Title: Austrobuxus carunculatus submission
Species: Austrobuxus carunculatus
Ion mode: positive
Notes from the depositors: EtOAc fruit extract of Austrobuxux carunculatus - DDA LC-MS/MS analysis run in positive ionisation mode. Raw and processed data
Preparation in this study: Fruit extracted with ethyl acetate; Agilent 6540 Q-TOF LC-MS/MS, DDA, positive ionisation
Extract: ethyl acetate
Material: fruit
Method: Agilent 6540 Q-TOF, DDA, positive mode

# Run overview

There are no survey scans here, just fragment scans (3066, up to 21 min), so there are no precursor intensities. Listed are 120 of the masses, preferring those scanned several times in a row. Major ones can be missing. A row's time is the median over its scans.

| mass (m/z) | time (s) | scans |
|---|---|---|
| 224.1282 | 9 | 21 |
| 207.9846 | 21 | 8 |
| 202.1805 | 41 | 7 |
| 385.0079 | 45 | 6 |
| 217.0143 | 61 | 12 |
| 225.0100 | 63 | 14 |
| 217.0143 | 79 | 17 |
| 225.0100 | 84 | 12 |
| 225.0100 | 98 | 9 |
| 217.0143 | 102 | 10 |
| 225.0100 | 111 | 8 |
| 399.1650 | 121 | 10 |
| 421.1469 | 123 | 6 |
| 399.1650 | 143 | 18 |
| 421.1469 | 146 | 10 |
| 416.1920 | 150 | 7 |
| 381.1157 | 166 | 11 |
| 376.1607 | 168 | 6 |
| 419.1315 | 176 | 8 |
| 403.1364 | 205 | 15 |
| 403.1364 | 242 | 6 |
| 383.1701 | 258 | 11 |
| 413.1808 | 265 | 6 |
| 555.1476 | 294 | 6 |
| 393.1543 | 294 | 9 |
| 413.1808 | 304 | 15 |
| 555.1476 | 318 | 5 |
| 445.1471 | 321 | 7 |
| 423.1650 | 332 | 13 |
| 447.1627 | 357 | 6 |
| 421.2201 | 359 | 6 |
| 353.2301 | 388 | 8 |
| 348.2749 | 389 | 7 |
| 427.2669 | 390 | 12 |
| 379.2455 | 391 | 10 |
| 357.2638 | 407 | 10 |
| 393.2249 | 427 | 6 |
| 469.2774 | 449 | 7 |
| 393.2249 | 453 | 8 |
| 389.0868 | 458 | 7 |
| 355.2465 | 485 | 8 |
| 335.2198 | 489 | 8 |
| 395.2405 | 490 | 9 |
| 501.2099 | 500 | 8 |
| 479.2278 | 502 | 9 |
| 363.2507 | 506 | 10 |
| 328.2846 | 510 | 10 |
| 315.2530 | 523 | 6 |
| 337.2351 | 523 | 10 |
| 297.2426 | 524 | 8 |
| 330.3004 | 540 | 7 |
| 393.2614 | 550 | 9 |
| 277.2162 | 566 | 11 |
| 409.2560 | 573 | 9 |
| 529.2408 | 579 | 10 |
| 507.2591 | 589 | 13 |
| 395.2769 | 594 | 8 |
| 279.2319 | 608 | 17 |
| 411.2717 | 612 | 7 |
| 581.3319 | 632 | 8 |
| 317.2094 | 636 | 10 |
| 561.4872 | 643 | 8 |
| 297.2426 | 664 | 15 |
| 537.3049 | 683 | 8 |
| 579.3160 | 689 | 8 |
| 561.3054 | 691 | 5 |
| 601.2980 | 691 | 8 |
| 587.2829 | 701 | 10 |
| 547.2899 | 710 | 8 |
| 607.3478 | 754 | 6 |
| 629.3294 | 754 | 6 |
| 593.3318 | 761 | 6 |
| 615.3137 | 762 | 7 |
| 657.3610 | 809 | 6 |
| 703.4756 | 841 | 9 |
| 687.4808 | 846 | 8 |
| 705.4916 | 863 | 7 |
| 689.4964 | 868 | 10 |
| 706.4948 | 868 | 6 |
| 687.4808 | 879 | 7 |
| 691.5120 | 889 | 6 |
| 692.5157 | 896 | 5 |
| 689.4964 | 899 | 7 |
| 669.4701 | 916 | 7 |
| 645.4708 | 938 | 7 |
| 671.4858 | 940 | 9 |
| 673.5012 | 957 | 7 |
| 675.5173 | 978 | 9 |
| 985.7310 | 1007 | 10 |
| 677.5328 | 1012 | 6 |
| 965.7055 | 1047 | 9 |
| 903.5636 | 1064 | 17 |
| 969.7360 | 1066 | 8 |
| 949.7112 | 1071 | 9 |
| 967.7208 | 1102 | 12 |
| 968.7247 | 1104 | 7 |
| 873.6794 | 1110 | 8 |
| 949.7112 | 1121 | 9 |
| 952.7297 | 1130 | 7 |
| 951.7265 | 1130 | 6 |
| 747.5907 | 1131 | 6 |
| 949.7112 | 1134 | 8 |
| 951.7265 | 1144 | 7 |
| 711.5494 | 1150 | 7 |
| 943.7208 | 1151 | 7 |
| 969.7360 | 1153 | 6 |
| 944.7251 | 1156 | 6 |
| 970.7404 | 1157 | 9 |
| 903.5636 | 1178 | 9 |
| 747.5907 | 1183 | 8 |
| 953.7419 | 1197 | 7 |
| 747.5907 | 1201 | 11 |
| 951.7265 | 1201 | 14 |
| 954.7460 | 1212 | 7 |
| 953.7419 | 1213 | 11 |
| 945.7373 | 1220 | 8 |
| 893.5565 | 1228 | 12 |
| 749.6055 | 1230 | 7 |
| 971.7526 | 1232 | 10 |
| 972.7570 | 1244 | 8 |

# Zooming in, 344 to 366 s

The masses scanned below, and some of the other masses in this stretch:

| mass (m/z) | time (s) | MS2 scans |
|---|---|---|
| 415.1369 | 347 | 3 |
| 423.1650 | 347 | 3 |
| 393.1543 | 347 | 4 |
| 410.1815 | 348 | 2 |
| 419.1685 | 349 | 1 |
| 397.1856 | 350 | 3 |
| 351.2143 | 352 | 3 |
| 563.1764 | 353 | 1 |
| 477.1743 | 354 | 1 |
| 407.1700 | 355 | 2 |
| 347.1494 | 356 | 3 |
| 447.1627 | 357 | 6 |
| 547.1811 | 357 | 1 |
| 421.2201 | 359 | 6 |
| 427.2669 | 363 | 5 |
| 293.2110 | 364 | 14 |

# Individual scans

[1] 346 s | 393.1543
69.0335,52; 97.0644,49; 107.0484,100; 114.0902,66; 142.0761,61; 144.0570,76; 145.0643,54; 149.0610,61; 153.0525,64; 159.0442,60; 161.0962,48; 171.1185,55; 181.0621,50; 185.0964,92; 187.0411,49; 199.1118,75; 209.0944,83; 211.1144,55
Ion formula probably C20H25O8+.

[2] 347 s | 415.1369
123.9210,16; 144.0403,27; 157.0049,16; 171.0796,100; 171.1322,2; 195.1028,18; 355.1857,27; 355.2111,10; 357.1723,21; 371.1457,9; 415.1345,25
Ion formula probably C20H24NaO8+. Another ion of the same compound would help confirm this.

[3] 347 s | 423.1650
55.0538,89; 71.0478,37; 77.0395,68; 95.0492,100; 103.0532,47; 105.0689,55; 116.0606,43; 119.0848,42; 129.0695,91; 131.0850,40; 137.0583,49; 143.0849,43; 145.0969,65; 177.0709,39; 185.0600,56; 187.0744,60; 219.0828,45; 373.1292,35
The ion is C21H27O9+.

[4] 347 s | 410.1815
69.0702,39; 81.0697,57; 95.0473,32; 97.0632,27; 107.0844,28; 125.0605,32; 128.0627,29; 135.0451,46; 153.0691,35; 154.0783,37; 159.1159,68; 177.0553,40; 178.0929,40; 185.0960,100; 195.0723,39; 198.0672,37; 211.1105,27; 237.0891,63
Ion formula probably C20H28NO8+.

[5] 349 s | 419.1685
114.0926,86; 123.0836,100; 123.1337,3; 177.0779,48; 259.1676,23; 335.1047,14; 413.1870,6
The ion is C20H28NaO8+. Another ion of the same compound would help confirm this. Much of the strong signal is not assigned to this ion.

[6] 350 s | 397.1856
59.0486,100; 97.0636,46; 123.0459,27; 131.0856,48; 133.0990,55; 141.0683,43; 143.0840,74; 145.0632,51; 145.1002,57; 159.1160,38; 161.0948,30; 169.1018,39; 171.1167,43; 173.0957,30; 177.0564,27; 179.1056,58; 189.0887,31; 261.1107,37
The ion is C20H29O8+.

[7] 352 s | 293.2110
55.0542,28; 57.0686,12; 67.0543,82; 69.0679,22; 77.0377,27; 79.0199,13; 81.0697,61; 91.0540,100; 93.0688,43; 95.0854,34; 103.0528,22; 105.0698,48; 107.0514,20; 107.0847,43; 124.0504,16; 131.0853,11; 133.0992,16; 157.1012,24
Fragment formulas: 105.0698 C8H9+, 91.0540 C7H7+, 81.0697 C6H9+, 67.0543 C5H7+. The ion is C18H29O3+.

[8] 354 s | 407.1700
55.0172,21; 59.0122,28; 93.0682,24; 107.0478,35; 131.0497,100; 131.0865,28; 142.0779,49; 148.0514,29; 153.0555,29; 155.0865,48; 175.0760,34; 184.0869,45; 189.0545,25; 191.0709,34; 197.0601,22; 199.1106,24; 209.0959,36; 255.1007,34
Fragments: 209.0959 C15H13O+, 131.0497 C9H7O+. C21H27O8+; most likely C21H26O8 as [M+H]+. No structure assigned.

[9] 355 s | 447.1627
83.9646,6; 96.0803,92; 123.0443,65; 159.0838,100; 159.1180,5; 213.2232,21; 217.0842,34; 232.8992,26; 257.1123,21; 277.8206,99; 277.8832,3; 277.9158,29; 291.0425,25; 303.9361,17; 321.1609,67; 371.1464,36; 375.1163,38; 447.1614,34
By mass alone: 123.0443 C7H7O2+, 96.0803 C6H10N+. Formula: undetermined. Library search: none.

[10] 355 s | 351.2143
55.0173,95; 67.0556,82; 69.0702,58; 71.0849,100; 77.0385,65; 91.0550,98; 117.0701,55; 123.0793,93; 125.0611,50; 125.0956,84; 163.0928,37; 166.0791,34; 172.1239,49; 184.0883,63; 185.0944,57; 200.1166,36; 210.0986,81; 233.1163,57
By mass alone: 125.0956 C8H13O+, 77.0385 C6H5+, 71.0849 C5H11+, 69.0702 C5H9+, 55.0173 C3H3O+. Formula: undetermined. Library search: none.

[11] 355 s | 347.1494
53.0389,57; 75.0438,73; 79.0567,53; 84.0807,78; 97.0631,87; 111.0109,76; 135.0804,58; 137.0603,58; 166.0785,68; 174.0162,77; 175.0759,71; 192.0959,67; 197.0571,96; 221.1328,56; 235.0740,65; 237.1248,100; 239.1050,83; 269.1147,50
By mass alone: 135.0804 C9H11O+, 84.0807 C5H10N+, 75.0438 C3H7O2+, 53.0389 C4H5+. Formula: undetermined. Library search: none.

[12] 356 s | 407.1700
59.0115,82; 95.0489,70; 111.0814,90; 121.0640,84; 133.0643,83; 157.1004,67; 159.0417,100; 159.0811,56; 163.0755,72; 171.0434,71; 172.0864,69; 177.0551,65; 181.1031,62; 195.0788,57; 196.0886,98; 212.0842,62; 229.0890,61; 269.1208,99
Fragment formulas: 133.0643 C9H9O+, 121.0640 C8H9O+. The ion is C21H27O8+.

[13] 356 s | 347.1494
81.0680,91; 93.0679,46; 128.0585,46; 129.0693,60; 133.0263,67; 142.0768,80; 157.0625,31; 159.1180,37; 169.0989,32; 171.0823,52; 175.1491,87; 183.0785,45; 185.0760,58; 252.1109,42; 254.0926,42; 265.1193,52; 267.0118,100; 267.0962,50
By mass alone: 129.0693 C10H9+. Formula: undetermined. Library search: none.

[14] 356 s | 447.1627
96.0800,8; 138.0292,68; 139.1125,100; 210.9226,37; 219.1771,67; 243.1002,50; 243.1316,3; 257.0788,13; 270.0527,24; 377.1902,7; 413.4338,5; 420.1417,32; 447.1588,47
Fragments: 257.0788 C13H14NaO4+, 139.1125 C9H15O+. Ion formula probably C21H28NaO9+.

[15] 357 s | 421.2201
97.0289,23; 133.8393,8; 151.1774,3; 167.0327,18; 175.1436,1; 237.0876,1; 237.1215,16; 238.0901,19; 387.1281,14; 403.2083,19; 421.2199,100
Mass differences fit H2O to 403.2083. Ion formula probably C21H34NaO7+.

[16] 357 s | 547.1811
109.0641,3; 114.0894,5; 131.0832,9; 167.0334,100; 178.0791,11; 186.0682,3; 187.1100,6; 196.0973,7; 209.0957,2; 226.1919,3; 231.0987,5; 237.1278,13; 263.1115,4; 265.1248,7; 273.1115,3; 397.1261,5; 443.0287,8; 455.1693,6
Ion formula probably C27H31O12+.

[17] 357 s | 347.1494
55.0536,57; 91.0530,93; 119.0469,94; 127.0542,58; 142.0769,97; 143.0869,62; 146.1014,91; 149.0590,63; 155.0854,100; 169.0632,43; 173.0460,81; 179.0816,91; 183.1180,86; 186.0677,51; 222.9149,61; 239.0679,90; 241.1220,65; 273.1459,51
Ion formula probably C19H23O6+.

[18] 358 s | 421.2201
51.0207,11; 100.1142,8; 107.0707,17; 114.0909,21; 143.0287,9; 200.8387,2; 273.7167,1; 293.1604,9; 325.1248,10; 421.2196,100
By mass alone: 114.0909 C6H12NO+, 107.0707 C4H11O3+. Formula: undetermined. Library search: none.

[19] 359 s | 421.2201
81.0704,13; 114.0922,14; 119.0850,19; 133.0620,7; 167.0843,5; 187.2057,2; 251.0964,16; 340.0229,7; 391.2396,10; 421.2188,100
Ion formula probably C21H34NaO7+.

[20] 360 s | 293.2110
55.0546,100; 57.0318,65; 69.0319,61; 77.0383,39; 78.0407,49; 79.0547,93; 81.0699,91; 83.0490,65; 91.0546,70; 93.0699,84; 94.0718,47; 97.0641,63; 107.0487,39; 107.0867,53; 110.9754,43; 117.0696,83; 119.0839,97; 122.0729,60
Peaks explained: 93.0699 C7H9+, 81.0699 C6H9+, 79.0547 C6H7+, 55.0546 C4H7+. The ion is C18H29O3+.

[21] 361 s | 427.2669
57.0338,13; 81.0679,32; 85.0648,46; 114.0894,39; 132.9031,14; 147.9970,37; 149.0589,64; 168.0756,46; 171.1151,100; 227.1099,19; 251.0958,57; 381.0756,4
By mass alone: 85.0648 C5H9O+, 57.0338 C3H5O+. Formula: undetermined. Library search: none.

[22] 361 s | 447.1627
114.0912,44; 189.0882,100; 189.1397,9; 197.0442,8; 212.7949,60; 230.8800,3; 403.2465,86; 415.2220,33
Ion formula probably C21H28NaO9+. Another ion of the same compound would help confirm this. Much of the strong signal is not assigned to this ion.

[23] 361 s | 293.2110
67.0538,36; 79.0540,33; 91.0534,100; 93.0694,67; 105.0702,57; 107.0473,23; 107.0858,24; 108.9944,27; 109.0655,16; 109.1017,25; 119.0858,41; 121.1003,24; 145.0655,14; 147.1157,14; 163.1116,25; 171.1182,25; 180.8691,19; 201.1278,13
Fragments: 119.0858 C9H11+, 105.0702 C8H9+, 93.0694 C7H9+, 91.0534 C7H7+. C18H29O3+; most likely C18H28O3 as [M+H]+. No structure assigned.

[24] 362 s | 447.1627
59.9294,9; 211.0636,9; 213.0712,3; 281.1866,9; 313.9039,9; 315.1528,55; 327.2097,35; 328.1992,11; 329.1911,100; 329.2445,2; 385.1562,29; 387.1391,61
Ion formula probably C21H28NaO9+. Another ion of the same compound would help confirm this. Much of the strong signal is not assigned to this ion.

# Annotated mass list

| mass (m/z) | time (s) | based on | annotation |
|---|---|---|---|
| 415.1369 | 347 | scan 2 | tentatively C20H24NaO8+ |
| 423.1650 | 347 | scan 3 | C21H27O9+ |
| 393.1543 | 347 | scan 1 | tentatively C20H25O8+ |
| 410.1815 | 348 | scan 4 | tentatively C20H28NO8+ |
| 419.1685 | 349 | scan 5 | probably C20H28NaO8+ (the spectrum may be mixed) |
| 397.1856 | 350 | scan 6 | probably C20H29O8+ |
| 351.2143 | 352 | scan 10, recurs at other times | no label (perhaps background, or a peak's tail) |
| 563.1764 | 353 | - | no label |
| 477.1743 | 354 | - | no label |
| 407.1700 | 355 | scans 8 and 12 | probably C21H26O8 [M+H]+ |
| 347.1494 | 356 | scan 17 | tentatively C19H23O6+ |
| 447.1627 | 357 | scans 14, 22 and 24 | tentatively C21H28NaO9+ |
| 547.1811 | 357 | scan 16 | tentatively C27H31O12+ |
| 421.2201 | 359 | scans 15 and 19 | tentatively C21H34NaO7+ |
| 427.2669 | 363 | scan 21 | no label |
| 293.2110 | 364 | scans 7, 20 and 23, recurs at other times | probably C18H28O3 [M+H]+ (perhaps background, or a peak's tail) |